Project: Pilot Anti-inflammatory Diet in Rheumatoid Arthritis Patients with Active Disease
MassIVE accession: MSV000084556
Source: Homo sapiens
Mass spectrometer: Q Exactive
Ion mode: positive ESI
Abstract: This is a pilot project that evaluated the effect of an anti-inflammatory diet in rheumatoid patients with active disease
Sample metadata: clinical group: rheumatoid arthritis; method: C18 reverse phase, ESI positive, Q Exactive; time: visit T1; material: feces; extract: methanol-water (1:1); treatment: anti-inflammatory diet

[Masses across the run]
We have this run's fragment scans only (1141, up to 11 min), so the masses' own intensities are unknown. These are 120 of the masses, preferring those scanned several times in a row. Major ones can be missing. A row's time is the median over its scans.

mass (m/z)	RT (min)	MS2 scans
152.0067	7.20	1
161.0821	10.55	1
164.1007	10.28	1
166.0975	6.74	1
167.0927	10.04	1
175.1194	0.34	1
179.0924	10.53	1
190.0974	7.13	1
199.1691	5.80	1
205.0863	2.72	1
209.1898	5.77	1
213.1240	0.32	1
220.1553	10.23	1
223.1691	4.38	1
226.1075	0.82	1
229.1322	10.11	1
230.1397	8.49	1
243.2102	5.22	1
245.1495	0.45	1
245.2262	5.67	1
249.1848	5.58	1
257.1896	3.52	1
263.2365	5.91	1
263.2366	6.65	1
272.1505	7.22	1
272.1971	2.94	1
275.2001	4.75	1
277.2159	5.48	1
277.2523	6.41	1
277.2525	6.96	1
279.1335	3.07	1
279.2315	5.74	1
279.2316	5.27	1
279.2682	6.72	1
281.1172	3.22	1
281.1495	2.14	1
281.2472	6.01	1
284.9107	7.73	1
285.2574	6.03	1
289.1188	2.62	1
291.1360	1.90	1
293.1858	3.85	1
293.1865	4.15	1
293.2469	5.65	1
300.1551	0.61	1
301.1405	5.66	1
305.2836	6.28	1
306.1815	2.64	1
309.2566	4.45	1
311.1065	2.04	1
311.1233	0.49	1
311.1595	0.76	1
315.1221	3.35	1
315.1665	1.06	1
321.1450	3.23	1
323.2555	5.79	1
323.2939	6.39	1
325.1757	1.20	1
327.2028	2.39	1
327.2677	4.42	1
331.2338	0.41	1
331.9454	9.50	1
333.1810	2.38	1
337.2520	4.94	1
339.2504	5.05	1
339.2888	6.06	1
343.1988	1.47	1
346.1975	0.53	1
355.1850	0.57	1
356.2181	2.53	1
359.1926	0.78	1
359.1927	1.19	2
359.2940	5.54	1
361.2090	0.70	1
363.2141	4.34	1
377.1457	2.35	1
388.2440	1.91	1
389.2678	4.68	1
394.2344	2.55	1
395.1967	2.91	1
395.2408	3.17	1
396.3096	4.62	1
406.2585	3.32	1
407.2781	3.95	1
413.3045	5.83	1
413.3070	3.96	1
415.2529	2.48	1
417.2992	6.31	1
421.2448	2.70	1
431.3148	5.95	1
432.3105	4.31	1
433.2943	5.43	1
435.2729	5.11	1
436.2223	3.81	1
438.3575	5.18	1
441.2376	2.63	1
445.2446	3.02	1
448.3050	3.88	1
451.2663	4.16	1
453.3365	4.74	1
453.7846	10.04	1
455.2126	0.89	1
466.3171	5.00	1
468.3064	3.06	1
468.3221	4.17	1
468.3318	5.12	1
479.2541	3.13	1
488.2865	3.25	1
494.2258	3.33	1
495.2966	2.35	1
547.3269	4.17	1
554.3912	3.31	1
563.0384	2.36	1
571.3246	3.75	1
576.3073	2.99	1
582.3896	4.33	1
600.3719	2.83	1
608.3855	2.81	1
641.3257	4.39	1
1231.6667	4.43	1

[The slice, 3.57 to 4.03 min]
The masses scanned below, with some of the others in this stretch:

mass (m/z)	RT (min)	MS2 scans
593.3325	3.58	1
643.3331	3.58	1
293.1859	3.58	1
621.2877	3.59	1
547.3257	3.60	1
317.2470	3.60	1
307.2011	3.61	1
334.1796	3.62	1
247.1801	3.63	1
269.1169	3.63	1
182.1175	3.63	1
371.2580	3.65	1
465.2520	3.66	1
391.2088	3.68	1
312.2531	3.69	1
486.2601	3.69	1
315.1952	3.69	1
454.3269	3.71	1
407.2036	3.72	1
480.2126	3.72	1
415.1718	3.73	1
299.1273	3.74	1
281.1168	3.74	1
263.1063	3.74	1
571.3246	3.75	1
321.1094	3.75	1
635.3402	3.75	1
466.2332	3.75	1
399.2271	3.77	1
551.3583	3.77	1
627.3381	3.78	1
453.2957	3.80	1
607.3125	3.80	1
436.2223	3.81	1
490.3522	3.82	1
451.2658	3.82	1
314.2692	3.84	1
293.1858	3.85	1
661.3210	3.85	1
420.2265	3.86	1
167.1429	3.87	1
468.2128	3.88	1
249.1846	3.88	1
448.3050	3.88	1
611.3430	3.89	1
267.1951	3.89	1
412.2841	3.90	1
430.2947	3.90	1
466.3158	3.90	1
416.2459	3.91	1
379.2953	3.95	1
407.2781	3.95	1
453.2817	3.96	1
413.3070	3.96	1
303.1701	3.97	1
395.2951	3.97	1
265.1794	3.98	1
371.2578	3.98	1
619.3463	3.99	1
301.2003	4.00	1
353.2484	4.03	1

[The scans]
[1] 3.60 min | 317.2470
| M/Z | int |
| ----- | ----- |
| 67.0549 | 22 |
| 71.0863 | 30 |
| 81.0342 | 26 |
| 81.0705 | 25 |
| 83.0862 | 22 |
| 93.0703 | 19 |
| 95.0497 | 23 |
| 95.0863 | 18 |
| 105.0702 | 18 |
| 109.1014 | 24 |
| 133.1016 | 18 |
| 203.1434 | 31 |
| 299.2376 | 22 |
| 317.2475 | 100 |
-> Ion formula C21H33O2+; adduct and structure open.
Candidates for C21H32O2 [M+H]+, with the chance of each: CCCCCC(=O)C=CC=CCCCCCCCc1ccco1 (in silico) 11%; none of these 89%
Peaks: m/z 67.0549 C5H7+; m/z 71.0863 C5H11+; m/z 81.0342 C5H5O+; m/z 81.0705 C6H9+; m/z 83.0862 C6H11+; m/z 93.0703 C7H9+; m/z 95.0497 C6H7O+; m/z 95.0863 C7H11+; m/z 105.0702 C8H9+; m/z 109.1014 C8H13+; m/z 133.1016 C10H13+; m/z 203.1434 C14H19O+; m/z 299.2376 C21H31O+; m/z 317.2475 C21H33O2+ (precursor)

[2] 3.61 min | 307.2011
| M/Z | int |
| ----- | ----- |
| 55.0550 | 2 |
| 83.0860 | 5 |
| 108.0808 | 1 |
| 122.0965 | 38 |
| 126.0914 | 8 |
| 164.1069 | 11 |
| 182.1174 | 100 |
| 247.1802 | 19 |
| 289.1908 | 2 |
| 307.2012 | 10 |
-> Ion formula probably C17H27N2O3+.
Peaks: m/z 83.0860 C6H11+; m/z 122.0965 C8H12N+; m/z 126.0914 C7H12NO+; m/z 164.1069 C10H14NO+; m/z 182.1174 C10H16NO2+; m/z 247.1802 C15H23N2O+; m/z 307.2012 C17H27N2O3+ (precursor)

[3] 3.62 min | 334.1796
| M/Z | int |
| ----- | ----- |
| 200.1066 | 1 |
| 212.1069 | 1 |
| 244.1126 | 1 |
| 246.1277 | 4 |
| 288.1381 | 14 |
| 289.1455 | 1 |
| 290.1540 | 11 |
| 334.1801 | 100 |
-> Formula C22H23NO2 ([M+H]+), rings plus double bonds: 12. No structure assigned.
Peaks: m/z 200.1066 C13H14NO+; m/z 244.1126 C18H14N+; m/z 246.1277 C18H16N+; m/z 288.1381 C20H18NO+; m/z 289.1455 C20H19NO+•; m/z 290.1540 C20H20NO+; m/z 334.1801 C22H24NO2+ (precursor)

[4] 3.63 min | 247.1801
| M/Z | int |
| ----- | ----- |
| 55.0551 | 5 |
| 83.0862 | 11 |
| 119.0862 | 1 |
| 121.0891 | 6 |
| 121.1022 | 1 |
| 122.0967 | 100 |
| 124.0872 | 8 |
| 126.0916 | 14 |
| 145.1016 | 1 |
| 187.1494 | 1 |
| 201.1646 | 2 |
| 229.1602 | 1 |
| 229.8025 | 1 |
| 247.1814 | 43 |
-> Ion formula C15H23N2O+; adduct and structure open.
Peaks: m/z 55.0551 C4H7+; m/z 83.0862 C6H11+; m/z 122.0967 C8H12N+; m/z 126.0916 C7H12NO+; m/z 247.1814 C15H23N2O+ (precursor)

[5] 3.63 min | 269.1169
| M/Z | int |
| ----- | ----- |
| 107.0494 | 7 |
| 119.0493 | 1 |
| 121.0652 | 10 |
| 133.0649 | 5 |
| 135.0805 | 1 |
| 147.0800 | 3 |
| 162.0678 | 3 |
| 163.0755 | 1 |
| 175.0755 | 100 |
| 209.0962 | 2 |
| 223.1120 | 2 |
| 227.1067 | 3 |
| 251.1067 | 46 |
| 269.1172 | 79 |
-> Ion formula C17H17O3+; adduct and structure open.
Peaks: m/z 107.0494 C7H7O+; m/z 121.0652 C8H9O+; m/z 133.0649 C9H9O+; m/z 175.0755 C11H11O2+; m/z 251.1067 C17H15O2+; m/z 269.1172 C17H17O3+ (precursor)

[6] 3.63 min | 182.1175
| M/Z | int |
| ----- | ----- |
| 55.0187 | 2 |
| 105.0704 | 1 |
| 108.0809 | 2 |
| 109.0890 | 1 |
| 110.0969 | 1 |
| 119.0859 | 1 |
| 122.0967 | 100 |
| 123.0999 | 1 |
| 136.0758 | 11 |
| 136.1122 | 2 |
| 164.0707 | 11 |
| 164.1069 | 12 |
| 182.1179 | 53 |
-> Ion formula C10H16NO2+; adduct and structure open.
Peaks: m/z 122.0967 C8H12N+; m/z 136.0758 C8H10NO+; m/z 164.1069 C10H14NO+; m/z 182.1179 C10H16NO2+ (precursor)

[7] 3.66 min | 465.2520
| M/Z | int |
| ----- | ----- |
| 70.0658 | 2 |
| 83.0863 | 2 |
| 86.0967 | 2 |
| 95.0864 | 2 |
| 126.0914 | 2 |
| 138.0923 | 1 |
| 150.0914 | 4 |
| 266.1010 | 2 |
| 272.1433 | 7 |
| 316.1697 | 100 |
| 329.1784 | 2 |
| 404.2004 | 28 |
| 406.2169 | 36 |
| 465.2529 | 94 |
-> Formula candidates: C23H37N4O4S+ 0.19. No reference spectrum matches.

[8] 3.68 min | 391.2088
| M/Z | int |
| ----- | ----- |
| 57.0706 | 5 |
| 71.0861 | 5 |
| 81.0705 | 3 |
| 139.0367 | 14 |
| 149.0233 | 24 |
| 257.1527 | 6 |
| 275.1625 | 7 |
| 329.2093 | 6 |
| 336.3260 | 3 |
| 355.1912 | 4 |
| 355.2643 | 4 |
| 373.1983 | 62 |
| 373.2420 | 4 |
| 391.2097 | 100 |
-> Likely formula C20H32O6 ([M+Na]+, ion C20H32NaO6+). Likely class: Fatty Acyls.
Peaks: m/z 57.0706 C4H9+; m/z 71.0861 C5H11+; m/z 81.0705 C6H9+; m/z 139.0367 C5H8NaO3+; m/z 149.0233 C8H5O3+; m/z 257.1527 C15H22NaO2+; m/z 275.1625 C15H24NaO3+; m/z 329.2093 C19H30NaO3+; m/z 373.1983 C20H30NaO5+; m/z 391.2097 C20H32NaO6+ (precursor)

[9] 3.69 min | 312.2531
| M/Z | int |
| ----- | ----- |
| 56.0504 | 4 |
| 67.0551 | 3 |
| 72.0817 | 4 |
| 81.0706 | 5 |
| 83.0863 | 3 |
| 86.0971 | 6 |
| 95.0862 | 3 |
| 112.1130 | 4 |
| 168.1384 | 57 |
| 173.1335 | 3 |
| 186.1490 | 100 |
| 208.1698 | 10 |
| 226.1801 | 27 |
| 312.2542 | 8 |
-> Ion formula C18H34NO3+; adduct and structure open.
Peaks: m/z 56.0504 C3H6N+; m/z 72.0817 C4H10N+; m/z 81.0706 C6H9+; m/z 86.0971 C5H12N+; m/z 168.1384 C10H18NO+; m/z 186.1490 C10H20NO2+; m/z 208.1698 C13H22NO+; m/z 226.1801 C13H24NO2+; m/z 312.2542 C18H34NO3+ (precursor)

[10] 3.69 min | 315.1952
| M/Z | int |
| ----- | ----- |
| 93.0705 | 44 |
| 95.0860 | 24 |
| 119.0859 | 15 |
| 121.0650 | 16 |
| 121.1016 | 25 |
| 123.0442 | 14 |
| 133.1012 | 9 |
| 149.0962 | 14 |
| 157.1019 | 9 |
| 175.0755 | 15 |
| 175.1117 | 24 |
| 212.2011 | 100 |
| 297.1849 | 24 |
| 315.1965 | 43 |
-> Ion formula C20H27O3+; adduct and structure open.
Peaks: m/z 93.0705 C7H9+; m/z 95.0860 C7H11+; m/z 119.0859 C9H11+; m/z 121.0650 C8H9O+; m/z 121.1016 C9H13+; m/z 123.0442 C7H7O2+; m/z 133.1012 C10H13+; m/z 149.0962 C10H13O+; m/z 157.1019 C12H13+; m/z 175.0755 C11H11O2+; m/z 175.1117 C12H15O+; m/z 297.1849 C20H25O2+; m/z 315.1965 C20H27O3+ (precursor)

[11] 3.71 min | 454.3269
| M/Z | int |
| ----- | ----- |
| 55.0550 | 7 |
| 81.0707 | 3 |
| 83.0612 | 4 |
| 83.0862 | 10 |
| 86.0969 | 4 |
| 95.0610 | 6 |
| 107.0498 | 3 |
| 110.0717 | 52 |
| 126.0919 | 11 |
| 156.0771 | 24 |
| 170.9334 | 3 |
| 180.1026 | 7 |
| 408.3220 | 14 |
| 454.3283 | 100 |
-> Ion formula C24H44N3O5+; adduct and structure open.
Peaks: m/z 55.0550 C4H7+; m/z 81.0707 C6H9+; m/z 83.0612 C4H7N2+; m/z 83.0862 C6H11+; m/z 86.0969 C5H12N+; m/z 95.0610 C5H7N2+; m/z 107.0498 C7H7O+; m/z 110.0717 C5H8N3+; m/z 126.0919 C7H12NO+; m/z 156.0771 C6H10N3O2+; m/z 180.1026 C10H14NO2+; m/z 408.3220 C23H42N3O3+; m/z 454.3283 C24H44N3O5+ (precursor)

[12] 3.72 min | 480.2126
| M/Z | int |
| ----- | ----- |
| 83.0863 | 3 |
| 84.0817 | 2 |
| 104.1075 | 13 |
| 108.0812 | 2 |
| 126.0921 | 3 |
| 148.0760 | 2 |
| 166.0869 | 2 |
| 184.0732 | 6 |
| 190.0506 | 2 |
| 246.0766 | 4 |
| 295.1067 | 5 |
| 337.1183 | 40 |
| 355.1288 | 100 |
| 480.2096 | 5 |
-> Low-mass fragments fit 104.1075 C5H14NO+. Formula candidates: C26H30N3O6+ 0.31. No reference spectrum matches.

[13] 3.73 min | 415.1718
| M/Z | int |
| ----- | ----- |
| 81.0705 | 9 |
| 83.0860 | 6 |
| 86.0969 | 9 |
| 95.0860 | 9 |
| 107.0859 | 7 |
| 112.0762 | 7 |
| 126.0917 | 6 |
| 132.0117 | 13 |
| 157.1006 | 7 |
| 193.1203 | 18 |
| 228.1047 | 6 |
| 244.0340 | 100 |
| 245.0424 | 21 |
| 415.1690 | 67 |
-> Low-mass fragments fit 126.0917 C7H12NO+, 112.0762 C6H10NO+, 107.0859 C8H11+, 95.0860 C7H11+, 86.0969 C5H12N+, 83.0860 C6H11+, 81.0705 C6H9+. No confident formula. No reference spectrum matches.

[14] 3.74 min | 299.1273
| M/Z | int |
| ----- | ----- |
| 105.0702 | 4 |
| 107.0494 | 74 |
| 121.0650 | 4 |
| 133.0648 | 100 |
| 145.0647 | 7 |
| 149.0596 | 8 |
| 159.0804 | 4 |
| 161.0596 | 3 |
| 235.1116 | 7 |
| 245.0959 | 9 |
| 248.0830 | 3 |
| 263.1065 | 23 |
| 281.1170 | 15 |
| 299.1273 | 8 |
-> Putatively Enterolactone (C18H18O4, [M+H]+): O=C1OCC(Cc2cccc(O)c2)C1Cc1cccc(O)c1. Compound class: Lignans, neolignans and related compounds / Furanoid lignans.
Peaks: m/z 105.0702 C8H9+; m/z 107.0494 C7H7O+ (piece *Cc1cccc(O)c1); m/z 121.0650 C8H9O+; m/z 133.0648 C9H9O+; m/z 145.0647 C10H9O+; m/z 149.0596 C9H9O2+; m/z 159.0804 C11H11O+; m/z 161.0596 C10H9O2+; m/z 235.1116 C17H15O+; m/z 245.0959 C18H13O+; m/z 263.1065 C18H15O2+; m/z 281.1170 C18H17O3+; m/z 299.1273 C18H19O4+ (precursor)

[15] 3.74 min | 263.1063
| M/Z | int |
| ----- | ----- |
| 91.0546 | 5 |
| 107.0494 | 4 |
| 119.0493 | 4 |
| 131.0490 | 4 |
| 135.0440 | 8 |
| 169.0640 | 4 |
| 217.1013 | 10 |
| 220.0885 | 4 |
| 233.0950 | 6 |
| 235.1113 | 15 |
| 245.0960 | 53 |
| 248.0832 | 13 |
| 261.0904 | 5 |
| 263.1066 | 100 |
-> Appears at about the same time as scan 14, and together they fit one molecule, C18H18O4, as [M+H]+ there and [M+H-2H2O]+ here. So this ion is probably C18H15O2+.
Peaks: m/z 91.0546 C7H7+; m/z 107.0494 C7H7O+; m/z 119.0493 C8H7O+; m/z 131.0490 C9H7O+; m/z 135.0440 C8H7O2+; m/z 217.1013 C17H13+; m/z 235.1113 C17H15O+; m/z 245.0960 C18H13O+; m/z 248.0832 C17H12O2+•; m/z 263.1066 C18H15O2+ (precursor)

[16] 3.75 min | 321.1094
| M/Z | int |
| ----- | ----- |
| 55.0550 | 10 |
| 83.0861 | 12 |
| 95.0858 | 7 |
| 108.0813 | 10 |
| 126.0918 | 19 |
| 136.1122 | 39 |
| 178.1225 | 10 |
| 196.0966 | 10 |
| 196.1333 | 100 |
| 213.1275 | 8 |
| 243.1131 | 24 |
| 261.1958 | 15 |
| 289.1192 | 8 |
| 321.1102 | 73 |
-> Appears at about the same time as scan 14, and the two masses fit one molecule, C18H18O4, as [M+H]+ there and [M+Na]+ here. So this ion is probably C18H18NaO4+.

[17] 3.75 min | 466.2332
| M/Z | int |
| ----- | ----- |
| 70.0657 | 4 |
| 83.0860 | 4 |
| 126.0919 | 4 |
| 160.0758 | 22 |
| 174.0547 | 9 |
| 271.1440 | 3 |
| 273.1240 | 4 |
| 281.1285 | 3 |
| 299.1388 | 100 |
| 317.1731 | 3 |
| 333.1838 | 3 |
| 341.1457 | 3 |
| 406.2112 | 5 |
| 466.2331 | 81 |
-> Ion formula C26H32N3O5+; adduct and structure open.
Peaks: m/z 160.0758 C10H10NO+; m/z 174.0547 C10H8NO2+; m/z 299.1388 C17H19N2O3+; m/z 466.2331 C26H32N3O5+ (precursor)

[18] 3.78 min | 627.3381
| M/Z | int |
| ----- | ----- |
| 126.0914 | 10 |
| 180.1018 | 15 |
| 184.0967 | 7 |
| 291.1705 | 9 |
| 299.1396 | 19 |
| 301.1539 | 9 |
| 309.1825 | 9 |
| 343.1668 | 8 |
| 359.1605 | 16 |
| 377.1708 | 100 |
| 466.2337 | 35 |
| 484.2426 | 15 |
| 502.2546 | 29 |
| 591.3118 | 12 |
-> Likely formula C33H46N4O8 ([M+H]+, ion C33H47N4O8+). Likely class: Tetrapyrroles and derivatives.
Peaks: m/z 126.0914 C7H12NO+; m/z 180.1018 C10H14NO2+; m/z 184.0967 C9H14NO3+; m/z 291.1705 C16H23N2O3+; m/z 299.1396 C17H19N2O3+; m/z 301.1539 C17H21N2O3+; m/z 309.1825 C16H25N2O4+; m/z 343.1668 C19H23N2O4+; m/z 359.1605 C19H23N2O5+; m/z 377.1708 C19H25N2O6+; m/z 466.2337 C26H32N3O5+; m/z 502.2546 C26H36N3O7+

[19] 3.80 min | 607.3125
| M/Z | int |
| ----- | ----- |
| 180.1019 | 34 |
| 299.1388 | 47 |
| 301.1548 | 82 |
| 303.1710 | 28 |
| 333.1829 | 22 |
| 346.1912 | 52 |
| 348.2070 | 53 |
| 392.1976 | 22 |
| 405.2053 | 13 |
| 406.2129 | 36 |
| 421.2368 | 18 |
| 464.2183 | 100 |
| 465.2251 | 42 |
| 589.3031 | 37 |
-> Likely formula C33H42N4O7 ([M+H]+, ion C33H43N4O7+). Likely class: Tetrapyrroles and derivatives.
Peaks: m/z 180.1019 C10H14NO2+; m/z 299.1388 C17H19N2O3+; m/z 301.1548 C17H21N2O3+; m/z 303.1710 C17H23N2O3+; m/z 333.1829 C21H23N3O+•; m/z 346.1912 C22H24N3O+; m/z 348.2070 C22H26N3O+; m/z 392.1976 C23H26N3O3+; m/z 406.2129 C24H28N3O3+; m/z 464.2183 C26H30N3O5+; m/z 465.2251 C26H31N3O5+•; m/z 589.3031 C33H41N4O6+

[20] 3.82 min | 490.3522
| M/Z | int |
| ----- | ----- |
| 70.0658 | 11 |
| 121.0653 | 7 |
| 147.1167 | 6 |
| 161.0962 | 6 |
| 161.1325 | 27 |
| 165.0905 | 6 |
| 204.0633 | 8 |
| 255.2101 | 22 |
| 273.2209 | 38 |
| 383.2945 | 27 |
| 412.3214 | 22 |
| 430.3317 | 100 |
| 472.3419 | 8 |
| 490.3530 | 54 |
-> Ion formula C29H48NO5+; adduct and structure open. Likely class: Steroids and steroid derivatives.
Peaks: m/z 70.0658 C4H8N+; m/z 121.0653 C8H9O+; m/z 147.1167 C11H15+; m/z 161.0962 C11H13O+; m/z 161.1325 C12H17+; m/z 165.0905 C10H13O2+; m/z 255.2101 C19H27+; m/z 273.2209 C19H29O+; m/z 383.2945 C26H39O2+; m/z 412.3214 C27H42NO2+; m/z 430.3317 C27H44NO3+; m/z 472.3419 C29H46NO4+; m/z 490.3530 C29H48NO5+ (precursor)

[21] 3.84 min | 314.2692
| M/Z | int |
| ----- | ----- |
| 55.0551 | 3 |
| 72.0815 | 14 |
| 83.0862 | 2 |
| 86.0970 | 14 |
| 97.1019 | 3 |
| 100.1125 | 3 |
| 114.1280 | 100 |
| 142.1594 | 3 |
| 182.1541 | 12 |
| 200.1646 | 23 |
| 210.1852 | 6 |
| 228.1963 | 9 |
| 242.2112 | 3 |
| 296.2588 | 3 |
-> Ion formula C18H36NO3+; adduct and structure open.
Peaks: m/z 72.0815 C4H10N+; m/z 86.0970 C5H12N+; m/z 114.1280 C7H16N+; m/z 182.1541 C11H20NO+; m/z 200.1646 C11H22NO2+; m/z 210.1852 C13H24NO+; m/z 228.1963 C13H26NO2+

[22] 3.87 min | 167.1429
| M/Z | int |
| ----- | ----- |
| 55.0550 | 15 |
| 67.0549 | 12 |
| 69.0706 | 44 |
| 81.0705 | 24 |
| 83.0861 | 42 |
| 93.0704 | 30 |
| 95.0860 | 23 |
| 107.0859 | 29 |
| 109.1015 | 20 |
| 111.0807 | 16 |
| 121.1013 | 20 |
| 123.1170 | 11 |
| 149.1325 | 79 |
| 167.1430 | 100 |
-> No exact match. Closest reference: 12-Hydroxy lauric acid, O=C(O)CCCCCCCCCCCO ([M+H-2H2O]+ 181.1587), shifted by -14.0157 (-CH2). That gives C11H19O+.
Peaks: m/z 55.0550 C4H7+; m/z 67.0549 C5H7+; m/z 69.0706 C5H9+; m/z 81.0705 C6H9+; m/z 83.0861 C6H11+; m/z 93.0704 C7H9+; m/z 95.0860 C7H11+; m/z 107.0859 C8H11+; m/z 109.1015 C8H13+; m/z 111.0807 C7H11O+; m/z 121.1013 C9H13+; m/z 123.1170 C9H15+; m/z 149.1325 C11H17+; m/z 167.1430 C11H19O+ (precursor)

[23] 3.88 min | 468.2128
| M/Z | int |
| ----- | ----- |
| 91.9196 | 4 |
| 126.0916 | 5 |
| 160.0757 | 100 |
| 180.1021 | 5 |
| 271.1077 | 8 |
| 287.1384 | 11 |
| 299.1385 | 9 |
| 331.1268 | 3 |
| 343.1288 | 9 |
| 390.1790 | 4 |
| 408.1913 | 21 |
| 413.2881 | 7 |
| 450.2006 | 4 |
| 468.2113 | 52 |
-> Likely formula C25H29N3O6 ([M+H]+, ion C25H30N3O6+). Likely class: Tetrapyrroles and derivatives.
Peaks: m/z 126.0916 C7H12NO+; m/z 160.0757 C10H10NO+; m/z 180.1021 C10H14NO2+; m/z 271.1077 C15H15N2O3+; m/z 287.1384 C16H19N2O3+; m/z 299.1385 C17H19N2O3+; m/z 343.1288 C18H19N2O5+; m/z 408.1913 C23H26N3O4+; m/z 468.2113 C25H30N3O6+ (precursor)

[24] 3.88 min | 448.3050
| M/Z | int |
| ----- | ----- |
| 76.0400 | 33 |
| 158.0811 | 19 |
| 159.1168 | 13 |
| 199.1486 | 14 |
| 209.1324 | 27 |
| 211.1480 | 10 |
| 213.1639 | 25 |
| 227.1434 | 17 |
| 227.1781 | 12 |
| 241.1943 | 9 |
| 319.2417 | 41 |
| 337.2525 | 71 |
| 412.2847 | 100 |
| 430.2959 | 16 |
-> glycocholic acid, C26H43NO6, [M+H-H2O]+, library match (level 2). SMILES C1CC2C3C(O)CC4CC(O)CCC4(C)C3CC(O)C2(C)C1C(C)CCC(=O)NCC(=O)O. Belongs to Lipids and lipid-like molecules / Steroids and steroid derivatives.
Peaks: m/z 76.0400 C2H6NO2+; m/z 158.0811 C7H12NO3+ (piece *C(C)CCC(=O)NCC(=O)O); m/z 159.1168 C12H15+; m/z 199.1486 C15H19+; m/z 209.1324 C16H17+; m/z 211.1480 C16H19+; m/z 213.1639 C16H21+; m/z 227.1434 C16H19O+; m/z 319.2417 C24H31+; m/z 337.2525 C24H33O+; m/z 412.2847 C26H38NO3+; m/z 430.2959 C26H40NO4+

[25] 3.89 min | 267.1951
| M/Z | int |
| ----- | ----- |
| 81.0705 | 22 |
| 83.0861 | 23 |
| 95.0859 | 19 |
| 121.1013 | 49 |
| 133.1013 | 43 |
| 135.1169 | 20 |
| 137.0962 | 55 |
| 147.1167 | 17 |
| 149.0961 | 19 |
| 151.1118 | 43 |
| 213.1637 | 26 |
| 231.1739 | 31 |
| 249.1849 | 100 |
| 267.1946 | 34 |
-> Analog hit: FA 18:2;O3 | [M+H-2H2O]+ | delta -26.0157 | -C2H2. Ion formula C16H27O3+. The link is tentative.
Peaks: m/z 81.0705 C6H9+; m/z 83.0861 C6H11+; m/z 95.0859 C7H11+; m/z 121.1013 C9H13+; m/z 133.1013 C10H13+; m/z 135.1169 C10H15+; m/z 137.0962 C9H13O+; m/z 147.1167 C11H15+; m/z 149.0961 C10H13O+; m/z 151.1118 C10H15O+; m/z 213.1637 C16H21+; m/z 231.1739 C16H23O+; m/z 249.1849 C16H25O2+; m/z 267.1946 C16H27O3+ (precursor)

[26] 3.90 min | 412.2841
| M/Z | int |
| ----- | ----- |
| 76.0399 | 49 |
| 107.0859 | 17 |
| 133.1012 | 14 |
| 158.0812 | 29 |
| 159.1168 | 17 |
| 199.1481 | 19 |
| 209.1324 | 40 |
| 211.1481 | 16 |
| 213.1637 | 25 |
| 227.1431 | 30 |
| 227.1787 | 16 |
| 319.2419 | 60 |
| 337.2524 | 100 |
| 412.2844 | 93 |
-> Ion formula C26H38NO3+; adduct and structure open. Likely class: Steroids and steroid derivatives. May be an in-source fragment.
Peaks: m/z 76.0399 C2H6NO2+; m/z 107.0859 C8H11+; m/z 133.1012 C10H13+; m/z 158.0812 C7H12NO3+; m/z 159.1168 C12H15+; m/z 199.1481 C15H19+; m/z 209.1324 C16H17+; m/z 211.1481 C16H19+; m/z 213.1637 C16H21+; m/z 227.1431 C16H19O+; m/z 319.2419 C24H31+; m/z 337.2524 C24H33O+; m/z 412.2844 C26H38NO3+ (precursor)

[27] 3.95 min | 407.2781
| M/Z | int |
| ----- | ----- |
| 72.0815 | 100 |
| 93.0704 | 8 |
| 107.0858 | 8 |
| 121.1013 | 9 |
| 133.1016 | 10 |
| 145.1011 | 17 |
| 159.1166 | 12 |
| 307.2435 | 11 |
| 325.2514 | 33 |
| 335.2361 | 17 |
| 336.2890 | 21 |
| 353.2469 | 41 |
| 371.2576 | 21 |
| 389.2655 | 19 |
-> Ion formula C24H39O5+; adduct and structure open.

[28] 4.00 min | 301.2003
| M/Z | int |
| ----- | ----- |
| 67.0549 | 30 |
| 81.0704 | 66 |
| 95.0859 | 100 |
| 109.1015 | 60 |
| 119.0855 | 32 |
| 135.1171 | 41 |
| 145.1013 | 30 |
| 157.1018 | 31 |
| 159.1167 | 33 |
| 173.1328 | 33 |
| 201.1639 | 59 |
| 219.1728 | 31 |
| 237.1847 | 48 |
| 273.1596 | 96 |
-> Likely formula C16H28O5 ([M+H]+, ion C16H29O5+).
Peaks: m/z 67.0549 C5H7+; m/z 81.0704 C6H9+; m/z 95.0859 C7H11+; m/z 109.1015 C8H13+; m/z 119.0855 C9H11+; m/z 135.1171 C10H15+; m/z 145.1013 C11H13+; m/z 157.1018 C12H13+; m/z 159.1167 C12H15+; m/z 173.1328 C13H17+; m/z 201.1639 C15H21+; m/z 237.1847 C15H25O2+

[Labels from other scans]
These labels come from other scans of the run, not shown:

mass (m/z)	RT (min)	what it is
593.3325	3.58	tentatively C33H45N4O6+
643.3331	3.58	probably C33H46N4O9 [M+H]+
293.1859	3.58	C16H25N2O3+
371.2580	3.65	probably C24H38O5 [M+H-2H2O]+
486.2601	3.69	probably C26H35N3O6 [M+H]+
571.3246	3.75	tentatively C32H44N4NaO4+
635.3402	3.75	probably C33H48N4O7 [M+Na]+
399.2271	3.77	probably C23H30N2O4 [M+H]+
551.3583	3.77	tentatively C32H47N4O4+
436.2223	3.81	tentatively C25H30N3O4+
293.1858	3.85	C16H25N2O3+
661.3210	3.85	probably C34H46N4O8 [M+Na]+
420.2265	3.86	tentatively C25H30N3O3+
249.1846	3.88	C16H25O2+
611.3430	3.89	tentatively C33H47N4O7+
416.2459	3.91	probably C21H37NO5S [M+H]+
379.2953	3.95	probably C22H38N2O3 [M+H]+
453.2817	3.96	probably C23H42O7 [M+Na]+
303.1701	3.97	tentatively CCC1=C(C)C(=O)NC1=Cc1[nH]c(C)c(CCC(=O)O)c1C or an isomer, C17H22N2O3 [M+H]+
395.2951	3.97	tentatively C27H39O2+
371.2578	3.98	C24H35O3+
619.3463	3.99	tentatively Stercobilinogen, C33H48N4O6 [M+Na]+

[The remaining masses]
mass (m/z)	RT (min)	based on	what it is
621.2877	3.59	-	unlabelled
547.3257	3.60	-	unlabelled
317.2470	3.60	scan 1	C21H33O2+
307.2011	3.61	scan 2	tentatively C17H27N2O3+
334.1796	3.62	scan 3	probably C22H23NO2 [M+H]+
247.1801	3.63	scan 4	C15H23N2O+
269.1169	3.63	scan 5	C17H17O3+
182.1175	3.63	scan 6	C10H16NO2+
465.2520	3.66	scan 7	unlabelled
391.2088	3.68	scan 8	probably C20H32O6 [M+Na]+
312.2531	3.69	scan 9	C18H34NO3+
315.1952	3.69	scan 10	C20H27O3+
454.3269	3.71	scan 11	C24H44N3O5+
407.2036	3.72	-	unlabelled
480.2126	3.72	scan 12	unlabelled
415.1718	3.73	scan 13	unlabelled
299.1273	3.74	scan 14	putatively Enterolactone, C18H18O4 [M+H]+
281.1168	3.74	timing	probably [M+H-H2O]+ of the molecule that gives 299.1273 (putatively Enterolactone)
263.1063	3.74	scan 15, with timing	probably [M+H-2H2O]+ of the molecule that gives 299.1273 (putatively Enterolactone)
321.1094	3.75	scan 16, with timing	probably [M+Na]+ of the molecule that gives 299.1273 (putatively Enterolactone)
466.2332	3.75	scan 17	C26H32N3O5+
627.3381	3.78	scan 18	probably C33H46N4O8 [M+H]+
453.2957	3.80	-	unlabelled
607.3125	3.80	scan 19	probably C33H42N4O7 [M+H]+
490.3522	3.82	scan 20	C29H48NO5+
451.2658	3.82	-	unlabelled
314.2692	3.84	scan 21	C18H36NO3+
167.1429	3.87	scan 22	C11H19O+
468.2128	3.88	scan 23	probably C25H29N3O6 [M+H]+
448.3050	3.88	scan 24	putatively glycocholic acid, C26H43NO6 [M+H-H2O]+
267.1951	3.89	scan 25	C16H27O3+
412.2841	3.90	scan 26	C26H38NO3+
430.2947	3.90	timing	probably [M+H-2H2O]+ of the molecule that gives 448.3050 (putatively glycocholic acid)
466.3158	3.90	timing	probably [M+H]+ of the molecule that gives 448.3050 (putatively glycocholic acid)
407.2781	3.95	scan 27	probably C24H39O5+
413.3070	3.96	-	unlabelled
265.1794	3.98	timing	probably [M+H-2H2O]+ of the molecule that gives 301.2003 (C16H28O5)
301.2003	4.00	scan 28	probably C16H28O5 [M+H]+
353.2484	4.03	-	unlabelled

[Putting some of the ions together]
- At 3.74 min, 4 masses probably come from one molecule, putatively Enterolactone (C18H18O4): 299.1273 [M+H]+, 321.1094 [M+Na]+, 281.1168 [M+H-H2O]+ and 263.1063 [M+H-2H2O]+.
- At 3.88 min, 3 masses probably come from one molecule, putatively glycocholic acid (C26H43NO6): 448.3050 [M+H-H2O]+, 466.3158 [M+H]+ and 430.2947 [M+H-2H2O]+.
- At 4.00 min, 2 masses probably come from one molecule, C16H28O5: 301.2003 [M+H]+ and 265.1794 [M+H-2H2O]+.